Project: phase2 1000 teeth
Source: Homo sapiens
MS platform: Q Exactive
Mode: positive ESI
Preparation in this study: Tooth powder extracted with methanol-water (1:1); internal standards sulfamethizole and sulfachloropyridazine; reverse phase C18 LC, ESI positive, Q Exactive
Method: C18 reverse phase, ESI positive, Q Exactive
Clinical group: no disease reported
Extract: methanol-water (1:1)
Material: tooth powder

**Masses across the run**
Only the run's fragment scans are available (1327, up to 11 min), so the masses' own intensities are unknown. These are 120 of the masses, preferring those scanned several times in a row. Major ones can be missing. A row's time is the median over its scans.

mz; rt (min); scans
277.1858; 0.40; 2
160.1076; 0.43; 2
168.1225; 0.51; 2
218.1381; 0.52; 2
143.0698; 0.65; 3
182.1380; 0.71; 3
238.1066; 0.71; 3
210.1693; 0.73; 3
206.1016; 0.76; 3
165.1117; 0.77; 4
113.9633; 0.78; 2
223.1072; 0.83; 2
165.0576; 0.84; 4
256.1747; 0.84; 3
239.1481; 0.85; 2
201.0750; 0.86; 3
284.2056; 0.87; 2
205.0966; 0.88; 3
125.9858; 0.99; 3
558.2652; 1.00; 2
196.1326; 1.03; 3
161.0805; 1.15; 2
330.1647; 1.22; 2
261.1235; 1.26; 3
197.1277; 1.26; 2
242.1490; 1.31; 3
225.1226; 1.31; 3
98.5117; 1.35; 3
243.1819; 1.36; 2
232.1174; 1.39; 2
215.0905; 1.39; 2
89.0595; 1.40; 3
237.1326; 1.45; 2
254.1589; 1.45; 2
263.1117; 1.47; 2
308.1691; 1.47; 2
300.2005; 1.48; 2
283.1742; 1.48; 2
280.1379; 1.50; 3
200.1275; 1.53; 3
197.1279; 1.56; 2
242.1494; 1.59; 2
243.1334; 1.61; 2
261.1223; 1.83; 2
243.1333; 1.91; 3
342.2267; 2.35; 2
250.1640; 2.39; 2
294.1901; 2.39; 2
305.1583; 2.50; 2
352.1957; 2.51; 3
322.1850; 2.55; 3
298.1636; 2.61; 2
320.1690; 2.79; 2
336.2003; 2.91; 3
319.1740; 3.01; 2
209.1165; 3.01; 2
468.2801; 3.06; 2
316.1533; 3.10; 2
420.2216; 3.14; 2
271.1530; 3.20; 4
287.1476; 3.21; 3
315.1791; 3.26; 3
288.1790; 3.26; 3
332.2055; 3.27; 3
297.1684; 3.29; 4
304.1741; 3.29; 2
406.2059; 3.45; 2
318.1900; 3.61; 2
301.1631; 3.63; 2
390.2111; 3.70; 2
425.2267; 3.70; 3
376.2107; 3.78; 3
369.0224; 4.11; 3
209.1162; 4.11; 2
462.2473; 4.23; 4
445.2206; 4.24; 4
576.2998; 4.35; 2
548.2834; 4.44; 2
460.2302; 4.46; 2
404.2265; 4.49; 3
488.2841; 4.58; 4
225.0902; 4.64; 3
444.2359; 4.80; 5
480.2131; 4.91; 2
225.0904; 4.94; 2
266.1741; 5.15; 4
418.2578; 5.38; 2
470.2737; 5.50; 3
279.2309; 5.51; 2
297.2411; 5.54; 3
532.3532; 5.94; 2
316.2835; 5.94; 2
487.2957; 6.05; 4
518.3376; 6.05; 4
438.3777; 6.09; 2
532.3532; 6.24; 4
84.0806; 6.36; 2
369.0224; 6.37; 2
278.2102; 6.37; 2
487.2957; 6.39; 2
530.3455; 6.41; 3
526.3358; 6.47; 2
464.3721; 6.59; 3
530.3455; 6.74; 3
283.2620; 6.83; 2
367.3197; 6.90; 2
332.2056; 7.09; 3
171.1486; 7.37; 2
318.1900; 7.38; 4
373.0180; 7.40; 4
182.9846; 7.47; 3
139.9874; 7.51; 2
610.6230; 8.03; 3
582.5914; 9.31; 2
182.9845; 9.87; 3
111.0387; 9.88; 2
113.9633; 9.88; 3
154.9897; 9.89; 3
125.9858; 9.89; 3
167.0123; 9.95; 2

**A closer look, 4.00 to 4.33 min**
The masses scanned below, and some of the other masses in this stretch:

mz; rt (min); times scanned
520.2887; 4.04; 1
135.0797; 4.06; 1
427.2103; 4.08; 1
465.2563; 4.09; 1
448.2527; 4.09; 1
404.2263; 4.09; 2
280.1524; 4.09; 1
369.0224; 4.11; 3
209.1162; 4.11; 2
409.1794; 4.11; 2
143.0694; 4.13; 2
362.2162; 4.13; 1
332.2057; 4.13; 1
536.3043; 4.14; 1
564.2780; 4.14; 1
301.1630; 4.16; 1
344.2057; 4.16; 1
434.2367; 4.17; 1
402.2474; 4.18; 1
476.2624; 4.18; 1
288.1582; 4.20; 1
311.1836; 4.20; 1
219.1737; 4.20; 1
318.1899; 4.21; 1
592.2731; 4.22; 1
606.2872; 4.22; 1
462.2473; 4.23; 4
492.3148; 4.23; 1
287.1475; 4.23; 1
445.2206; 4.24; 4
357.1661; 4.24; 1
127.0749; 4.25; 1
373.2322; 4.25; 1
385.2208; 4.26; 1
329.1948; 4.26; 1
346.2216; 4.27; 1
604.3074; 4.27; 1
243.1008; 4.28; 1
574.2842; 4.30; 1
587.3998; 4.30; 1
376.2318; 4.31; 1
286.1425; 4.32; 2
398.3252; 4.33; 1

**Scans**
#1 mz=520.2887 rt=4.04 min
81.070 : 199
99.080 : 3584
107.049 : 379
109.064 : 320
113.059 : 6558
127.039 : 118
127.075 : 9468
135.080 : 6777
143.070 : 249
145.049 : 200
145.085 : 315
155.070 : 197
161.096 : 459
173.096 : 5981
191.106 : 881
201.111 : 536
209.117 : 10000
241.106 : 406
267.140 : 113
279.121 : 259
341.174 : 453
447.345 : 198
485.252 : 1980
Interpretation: C28H42NO8+; most likely C28H38O8 as [M+NH4]+. No structure assigned.
Peaks:
  99.080 C6H11O+
  113.059 C6H9O2+
  127.075 C7H11O2+
  135.080 C9H11O+
  161.096 C11H13O+
  173.096 C12H13O+
  191.106 C12H15O2+
  201.111 C10H17O4+
  209.117 C12H17O3+
  241.106 C12H17O5+
  341.174 C21H25O4+
  485.252 C28H37O7+

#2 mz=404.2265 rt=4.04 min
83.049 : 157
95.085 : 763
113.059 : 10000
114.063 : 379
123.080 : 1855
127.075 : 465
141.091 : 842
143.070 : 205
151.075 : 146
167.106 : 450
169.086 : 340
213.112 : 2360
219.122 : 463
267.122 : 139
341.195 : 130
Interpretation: C19H34NO8+; most likely C19H30O8 as [M+NH4]+. No structure assigned.
Peaks:
  95.085 C7H11+
  113.059 C6H9O2+
  123.080 C8H11O+
  127.075 C7H11O2+
  141.091 C8H13O2+
  167.106 C10H15O2+
  213.112 C11H17O4+
  219.122 C10H19O5+

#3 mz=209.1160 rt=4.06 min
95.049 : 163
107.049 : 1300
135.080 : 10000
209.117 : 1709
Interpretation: Ion formula C12H17O3+; adduct and structure open.
Peaks:
  107.049 C7H7O+
  135.080 C9H11O+
  209.117 C12H17O3+ (precursor)

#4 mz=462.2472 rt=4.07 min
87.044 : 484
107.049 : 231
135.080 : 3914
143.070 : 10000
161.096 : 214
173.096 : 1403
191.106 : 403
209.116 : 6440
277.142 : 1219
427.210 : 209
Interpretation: C25H36NO7+; most likely C25H32O7 as [M+NH4]+. No structure assigned.
Possible structures for C25H32O7 [M+NH4]+ (probability):
  C=C(C)C(=O)OCC(O)COc1ccc(C(C)(C)c2ccc(OCC(O)CO)cc2)cc1 (in silico), p=0.23
  not listed, p=0.77
Peaks:
  87.044 C4H7O2+
  135.080 C9H11O+
  143.070 C7H11O3+
  173.096 C12H13O+
  191.106 C12H15O2+
  209.116 C12H17O3+
  277.142 C16H21O4+

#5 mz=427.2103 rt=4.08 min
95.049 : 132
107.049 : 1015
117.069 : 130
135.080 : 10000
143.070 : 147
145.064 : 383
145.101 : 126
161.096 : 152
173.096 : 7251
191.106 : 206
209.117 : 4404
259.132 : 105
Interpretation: Ion formula C25H31O6+; adduct and structure open.
Peaks:
  107.049 C7H7O+
  135.080 C9H11O+
  173.096 C12H13O+
  209.117 C12H17O3+

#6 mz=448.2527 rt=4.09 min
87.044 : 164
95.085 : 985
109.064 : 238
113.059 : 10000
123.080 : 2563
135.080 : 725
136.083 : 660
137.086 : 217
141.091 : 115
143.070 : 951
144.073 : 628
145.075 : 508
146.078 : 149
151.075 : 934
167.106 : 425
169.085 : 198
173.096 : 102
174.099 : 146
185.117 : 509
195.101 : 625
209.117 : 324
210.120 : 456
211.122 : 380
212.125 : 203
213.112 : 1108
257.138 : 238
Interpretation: C21H38NO9+; most likely C21H34O9 as [M+NH4]+. No structure assigned.
Peaks:
  95.085 C7H11+
  113.059 C6H9O2+
  123.080 C8H11O+
  135.080 C9H11O+
  143.070 C7H11O3+
  151.075 C9H11O2+
  167.106 C10H15O2+
  185.117 C10H17O3+
  195.101 C11H15O3+
  213.112 C11H17O4+

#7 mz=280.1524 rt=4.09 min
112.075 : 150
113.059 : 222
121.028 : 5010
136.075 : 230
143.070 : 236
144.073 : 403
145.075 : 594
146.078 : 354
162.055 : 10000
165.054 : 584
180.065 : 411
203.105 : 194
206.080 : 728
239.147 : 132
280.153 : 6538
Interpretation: Best ion formula, uncertain: C15H22NO4+.
Peaks:
  121.028 C7H5O2+
  162.055 C9H8NO2+
  165.054 C9H9O3+
  180.065 C9H10NO3+
  206.080 C11H12NO3+
  280.153 C15H22NO4+ (precursor)

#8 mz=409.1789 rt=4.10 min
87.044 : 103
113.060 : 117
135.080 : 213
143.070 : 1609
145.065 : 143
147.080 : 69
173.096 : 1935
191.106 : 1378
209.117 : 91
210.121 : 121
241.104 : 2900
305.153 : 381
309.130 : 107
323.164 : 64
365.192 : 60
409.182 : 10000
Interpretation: By mass alone: 143.070 C7H11O3+, 135.080 C9H11O+.

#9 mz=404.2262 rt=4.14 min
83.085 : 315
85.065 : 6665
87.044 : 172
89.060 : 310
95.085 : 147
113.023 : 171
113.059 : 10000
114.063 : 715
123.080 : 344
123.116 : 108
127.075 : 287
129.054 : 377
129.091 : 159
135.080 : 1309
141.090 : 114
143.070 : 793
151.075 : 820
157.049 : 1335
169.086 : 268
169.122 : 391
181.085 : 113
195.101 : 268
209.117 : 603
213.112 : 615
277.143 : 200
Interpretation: C19H34NO8+; most likely C19H30O8 as [M+NH4]+. No structure assigned. This scan alone may not settle the call.
Peaks:
  85.065 C5H9O+
  113.059 C6H9O2+
  135.080 C9H11O+
  143.070 C7H11O3+
  151.075 C9H11O2+
  157.049 C7H9O4+
  209.117 C12H17O3+
  213.112 C11H17O4+

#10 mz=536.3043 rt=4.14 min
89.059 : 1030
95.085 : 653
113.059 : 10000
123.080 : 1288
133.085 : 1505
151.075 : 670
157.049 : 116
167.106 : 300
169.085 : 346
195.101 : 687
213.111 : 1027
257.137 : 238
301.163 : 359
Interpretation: C25H46NO11+; most likely C25H42O11 as [M+NH4]+. No structure assigned. Likely class: Carboxylic acids and derivatives.
Peaks:
  89.059 C4H9O2+
  95.085 C7H11+
  113.059 C6H9O2+
  123.080 C8H11O+
  133.085 C6H13O3+
  151.075 C9H11O2+
  195.101 C11H15O3+
  213.111 C11H17O4+

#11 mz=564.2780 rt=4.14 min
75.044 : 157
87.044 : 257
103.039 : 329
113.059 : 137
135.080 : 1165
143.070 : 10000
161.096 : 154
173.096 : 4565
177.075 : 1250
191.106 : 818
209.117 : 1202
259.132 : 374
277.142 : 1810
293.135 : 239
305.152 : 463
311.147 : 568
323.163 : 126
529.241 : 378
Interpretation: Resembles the [M+NH4]+ spectrum of {(Propane-2,2-diyl)bis[(4,1-phenylene)oxy]-2-hydroxypropane-3,1-diyl} bis(2-methylprop-2-enoate) (C=C(C)C(=O)OCC(O)COc1ccc(C(C)(C)c2ccc(OCC(O)COC(=O)C(=C)C)cc2)cc1, m/z 530.2748); the precursor differs by +H2O2. That gives C29H38O10 ([M+NH4]+). Treat the relationship as a lead only.
Peaks:
  87.044 C4H7O2+
  103.039 C4H7O3+
  135.080 C9H11O+
  143.070 C7H11O3+
  173.096 C12H13O+
  177.075 C7H13O5+
  191.106 C12H15O2+
  209.117 C12H17O3+
  259.132 C16H19O3+
  277.142 C16H21O4+
  305.152 C21H21O2+
  311.147 C16H23O6+
  323.163 C21H23O3+
  529.241 C29H37O9+

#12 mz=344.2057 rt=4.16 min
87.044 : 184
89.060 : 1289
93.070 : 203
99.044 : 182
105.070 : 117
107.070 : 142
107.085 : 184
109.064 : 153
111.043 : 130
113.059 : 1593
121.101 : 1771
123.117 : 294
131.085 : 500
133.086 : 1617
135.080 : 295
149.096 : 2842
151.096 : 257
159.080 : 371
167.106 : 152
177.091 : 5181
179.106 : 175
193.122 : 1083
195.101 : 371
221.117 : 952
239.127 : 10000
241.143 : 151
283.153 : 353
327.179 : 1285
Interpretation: C17H30NO6+; most likely C17H26O6 as [M+NH4]+. No structure assigned.
Possible structures for C17H26O6 [M+NH4]+ (probability):
  1,4,7,10-tetraoxacyclohenicosa-12,19-diene-11,21-dione, O=C1C=CCCCCCC=CC(=O)OCCOCCOCCO1, p=0.10
  CC1CC=CC(=O)OCCOCCOCCOC(=O)C=CCC1, p=0.03
  not listed, p=0.87
Peaks:
  89.060 C4H9O2+
  113.059 C6H9O2+
  121.101 C9H13+
  131.085 C10H11+
  133.086 C6H13O3+
  149.096 C10H13O+
  177.091 C11H13O2+
  193.122 C12H17O2+
  239.127 C13H19O4+
  327.179 C17H27O6+

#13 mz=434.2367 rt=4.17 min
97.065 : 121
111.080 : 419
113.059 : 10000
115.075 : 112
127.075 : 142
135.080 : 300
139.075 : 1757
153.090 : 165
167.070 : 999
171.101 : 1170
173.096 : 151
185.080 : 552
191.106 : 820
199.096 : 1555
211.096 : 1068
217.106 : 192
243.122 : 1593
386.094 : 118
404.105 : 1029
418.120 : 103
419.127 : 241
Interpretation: Formula candidates: C20H36NO9+ 0.68. Top candidate: [M+NH4]+ of C20H32O9. Assuming C20H36NO9+: fragment formulas: 243.122 C12H19O5+, 211.096 C11H15O4+, 199.096 C10H15O4+, 191.106 C12H15O2+, 185.080 C9H13O4+, 171.101 C9H15O3+, 167.070 C9H11O3+, 139.075 C8H11O2+, 113.059 C6H9O2+, 111.080 C7H11O+.

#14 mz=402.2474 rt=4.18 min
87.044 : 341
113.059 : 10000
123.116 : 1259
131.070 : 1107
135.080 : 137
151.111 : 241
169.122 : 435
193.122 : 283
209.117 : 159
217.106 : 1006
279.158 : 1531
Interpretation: C20H36NO7+; most likely C20H32O7 as [M+NH4]+. No structure assigned.
Peaks:
  113.059 C6H9O2+
  123.116 C9H15+
  131.070 C6H11O3+
  169.122 C10H17O2+
  217.106 C10H17O5+

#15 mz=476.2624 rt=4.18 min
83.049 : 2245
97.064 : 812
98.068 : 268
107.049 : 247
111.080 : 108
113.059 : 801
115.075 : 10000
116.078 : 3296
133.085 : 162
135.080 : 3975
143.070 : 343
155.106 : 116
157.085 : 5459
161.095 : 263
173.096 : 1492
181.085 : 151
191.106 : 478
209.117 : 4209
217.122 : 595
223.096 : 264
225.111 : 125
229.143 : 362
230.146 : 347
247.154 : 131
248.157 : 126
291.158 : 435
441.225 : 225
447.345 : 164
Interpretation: C26H38NO7+; most likely C26H34O7 as [M+NH4]+. No structure assigned.
Peaks:
  83.049 C5H7O+
  97.064 C6H9O+
  113.059 C6H9O2+
  115.075 C6H11O2+
  135.080 C9H11O+
  157.085 C8H13O3+
  173.096 C12H13O+
  191.106 C12H15O2+
  209.117 C12H17O3+
  217.122 C14H17O2+
  291.158 C17H23O4+

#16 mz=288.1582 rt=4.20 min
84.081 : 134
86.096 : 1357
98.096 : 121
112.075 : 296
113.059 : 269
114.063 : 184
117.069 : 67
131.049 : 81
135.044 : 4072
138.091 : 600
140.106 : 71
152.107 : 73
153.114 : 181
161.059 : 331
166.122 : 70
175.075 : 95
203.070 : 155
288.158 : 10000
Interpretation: [M+H]+ of Piperanine (C17H21NO3); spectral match. C1CCCN(C(=O)C=CCCc2ccc3c(c2)OCO3)C1.
Peaks:
  84.081 C5H10N+ tetrahydropyridinium (piperidine type)
  86.096 C5H12N+
  98.096 C6H12N+
  112.075 C6H10NO+
  117.069 C9H9+
  131.049 C9H7O+
  135.044 C8H7O2+ methylenedioxybenzyl or methoxybenzoyl
  138.091 C8H12NO+
  140.106 C8H14NO+
  152.107 C9H14NO+
  161.059 C10H9O2+
  166.122 C10H16NO+
  175.075 C11H11O2+
  203.070 C12H11O3+
  288.158 C17H22NO3+ (precursor)

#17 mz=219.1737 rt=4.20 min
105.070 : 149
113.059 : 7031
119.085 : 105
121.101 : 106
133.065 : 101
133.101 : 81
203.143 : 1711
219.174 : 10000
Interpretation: Ion formula C15H23O+; adduct and structure open.

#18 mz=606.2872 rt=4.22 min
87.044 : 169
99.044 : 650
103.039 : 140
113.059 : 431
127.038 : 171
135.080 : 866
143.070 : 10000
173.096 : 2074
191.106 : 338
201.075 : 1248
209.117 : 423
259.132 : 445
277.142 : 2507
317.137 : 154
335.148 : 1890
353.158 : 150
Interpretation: Best ion formula, uncertain: C31H44NO11+.
Peaks:
  99.044 C5H7O2+
  113.059 C6H9O2+
  135.080 C9H11O+
  143.070 C7H11O3+
  173.096 C12H13O+
  201.075 C9H13O5+
  209.117 C12H17O3+
  259.132 C16H19O3+
  277.142 C16H21O4+
  335.148 C18H23O6+

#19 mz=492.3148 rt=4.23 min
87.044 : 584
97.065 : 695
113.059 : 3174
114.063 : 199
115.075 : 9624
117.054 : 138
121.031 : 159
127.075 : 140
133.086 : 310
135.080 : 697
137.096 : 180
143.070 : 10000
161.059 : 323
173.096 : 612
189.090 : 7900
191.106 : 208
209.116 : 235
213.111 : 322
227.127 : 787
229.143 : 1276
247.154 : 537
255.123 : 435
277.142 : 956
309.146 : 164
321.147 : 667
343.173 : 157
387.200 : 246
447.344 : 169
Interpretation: Best ion formula, uncertain: C24H46NO9+.
Peaks:
  87.044 C4H7O2+
  97.065 C6H9O+
  113.059 C6H9O2+
  115.075 C6H11O2+
  135.080 C9H11O+
  143.070 C7H11O3+
  173.096 C12H13O+
  189.090 C12H13O2+
  227.127 C12H19O4+
  229.143 C12H21O4+
  247.154 C12H23O5+
  255.123 C13H19O5+

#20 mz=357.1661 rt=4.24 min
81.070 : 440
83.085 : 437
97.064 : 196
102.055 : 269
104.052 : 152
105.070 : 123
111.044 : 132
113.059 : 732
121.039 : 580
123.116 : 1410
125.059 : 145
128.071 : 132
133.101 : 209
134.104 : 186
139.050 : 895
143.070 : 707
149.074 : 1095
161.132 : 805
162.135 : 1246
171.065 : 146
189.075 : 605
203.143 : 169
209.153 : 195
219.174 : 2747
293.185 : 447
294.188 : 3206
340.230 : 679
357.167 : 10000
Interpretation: Best ion formula, uncertain: C19H26NaO5+. Another ion of the same compound would help confirm this.

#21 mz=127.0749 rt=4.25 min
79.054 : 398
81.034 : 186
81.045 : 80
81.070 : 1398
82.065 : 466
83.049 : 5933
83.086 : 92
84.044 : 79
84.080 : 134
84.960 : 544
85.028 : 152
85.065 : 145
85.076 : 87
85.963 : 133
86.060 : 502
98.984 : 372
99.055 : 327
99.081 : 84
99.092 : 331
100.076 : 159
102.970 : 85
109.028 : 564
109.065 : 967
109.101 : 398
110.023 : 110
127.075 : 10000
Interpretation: Ion formula C7H11O2+; adduct and structure open.
Possible structures for C7H10O2 [M+H]+ (probability):
  ethenyl 3-methylbut-2-enoate, C=COC(=O)C=C(C)C, p=0.06
  6-heptynoic acid, C#CCCCCC(=O)O, p=0.05
  not listed, p=0.89
Peaks:
  79.054 C6H7+
  81.070 C6H9+
  83.049 C5H7O+
  109.065 C7H9O+
  127.075 C7H11O2+ (precursor)

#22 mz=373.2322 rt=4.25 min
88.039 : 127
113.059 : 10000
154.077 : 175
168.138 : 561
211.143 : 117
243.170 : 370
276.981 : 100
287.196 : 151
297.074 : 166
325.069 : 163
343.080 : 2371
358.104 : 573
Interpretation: C18H33N2O6+; most likely C18H32N2O6 as [M+H]+. No structure assigned.
Possible structures for C18H32N2O6 [M+H]+ (probability):
  C=C(C)C(=O)OCCOC(=O)NCCCCCCCCCNC(=O)OC (in silico), p=0.11
  C=C(C)C(=O)OCCOC(=O)NCC(C)(C)CC(C)CCNC(=O)OC, p=0.03
  not listed, p=0.86
Peaks:
  113.059 C6H9O2+
  168.138 C10H18NO+

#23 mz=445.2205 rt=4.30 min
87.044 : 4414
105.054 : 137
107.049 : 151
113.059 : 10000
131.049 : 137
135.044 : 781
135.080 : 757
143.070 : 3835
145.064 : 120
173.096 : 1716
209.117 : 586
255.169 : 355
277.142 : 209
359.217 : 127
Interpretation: This mass peaks at the same time as that of scan 4, and the two masses fit one molecule, C25H32O7, as [M+NH4]+ there and [M+H]+ here. So this ion is probably C25H33O7+.
Possible structures for C25H32O7 [M+H]+ (probability):
  C=C(C)C(=O)OCC(O)COc1ccc(C(C)(C)c2ccc(OCC(O)CO)cc2)cc1 (in silico), p=0.10
  not listed, p=0.90
Peaks:
  87.044 C4H7O2+
  113.059 C6H9O2+
  135.044 C8H7O2+
  135.080 C9H11O+
  143.070 C7H11O3+
  173.096 C12H13O+
  209.117 C12H17O3+

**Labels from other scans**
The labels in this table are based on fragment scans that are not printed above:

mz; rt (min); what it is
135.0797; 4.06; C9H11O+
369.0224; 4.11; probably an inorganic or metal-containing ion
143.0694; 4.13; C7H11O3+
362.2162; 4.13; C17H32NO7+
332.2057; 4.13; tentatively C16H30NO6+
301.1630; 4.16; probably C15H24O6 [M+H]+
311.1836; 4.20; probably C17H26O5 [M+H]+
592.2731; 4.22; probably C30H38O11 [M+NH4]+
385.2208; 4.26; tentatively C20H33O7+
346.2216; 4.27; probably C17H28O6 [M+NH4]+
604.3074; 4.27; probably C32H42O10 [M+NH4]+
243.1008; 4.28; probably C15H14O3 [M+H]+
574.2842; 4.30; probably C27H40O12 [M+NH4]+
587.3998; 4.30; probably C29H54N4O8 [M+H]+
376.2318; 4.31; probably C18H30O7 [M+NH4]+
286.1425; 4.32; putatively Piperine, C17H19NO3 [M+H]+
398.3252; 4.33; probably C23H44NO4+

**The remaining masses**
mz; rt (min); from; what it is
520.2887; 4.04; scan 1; probably C28H38O8 [M+NH4]+
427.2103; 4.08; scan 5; C25H31O6+
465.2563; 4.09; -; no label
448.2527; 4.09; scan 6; probably C21H34O9 [M+NH4]+
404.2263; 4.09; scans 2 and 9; probably C19H30O8 [M+NH4]+
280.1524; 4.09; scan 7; tentatively C15H22NO4+
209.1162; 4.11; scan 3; C12H17O3+
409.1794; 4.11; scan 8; no label
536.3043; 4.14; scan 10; probably C25H42O11 [M+NH4]+
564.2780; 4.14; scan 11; probably C29H38O10 [M+NH4]+
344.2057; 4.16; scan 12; probably C17H26O6 [M+NH4]+
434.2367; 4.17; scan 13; no label
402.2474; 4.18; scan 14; probably C20H32O7 [M+NH4]+
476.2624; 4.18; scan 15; probably C26H34O7 [M+NH4]+
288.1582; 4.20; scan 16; putatively Piperanine, C17H21NO3 [M+H]+
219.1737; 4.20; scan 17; probably C15H23O+
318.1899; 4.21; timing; probably [M+NH4]+ of the molecule that gives 301.1630 (C15H24O6)
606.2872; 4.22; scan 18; tentatively C31H44NO11+
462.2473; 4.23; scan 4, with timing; probably [M+NH4]+ of the molecule that gives 445.2206 (C25H32O7)
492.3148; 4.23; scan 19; tentatively C24H46NO9+
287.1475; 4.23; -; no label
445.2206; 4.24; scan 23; probably C25H32O7 [M+H]+
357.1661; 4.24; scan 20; tentatively C19H26NaO5+
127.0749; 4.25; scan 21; C7H11O2+
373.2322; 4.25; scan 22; probably C18H32N2O6 [M+H]+
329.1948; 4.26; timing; probably [M+H]+ of the molecule that gives 346.2216 (C17H28O6)

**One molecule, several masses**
- At 4.16 min, 2 masses probably come from one molecule, C15H24O6: 301.1630 [M+H]+ and 318.1899 [M+NH4]+.
- At 4.24 min, 2 masses probably come from one molecule, C25H32O7: 445.2206 [M+H]+ and 462.2473 [M+NH4]+.
- At 4.27 min, 2 masses probably come from one molecule, C17H28O6: 346.2216 [M+NH4]+ and 329.1948 [M+H]+.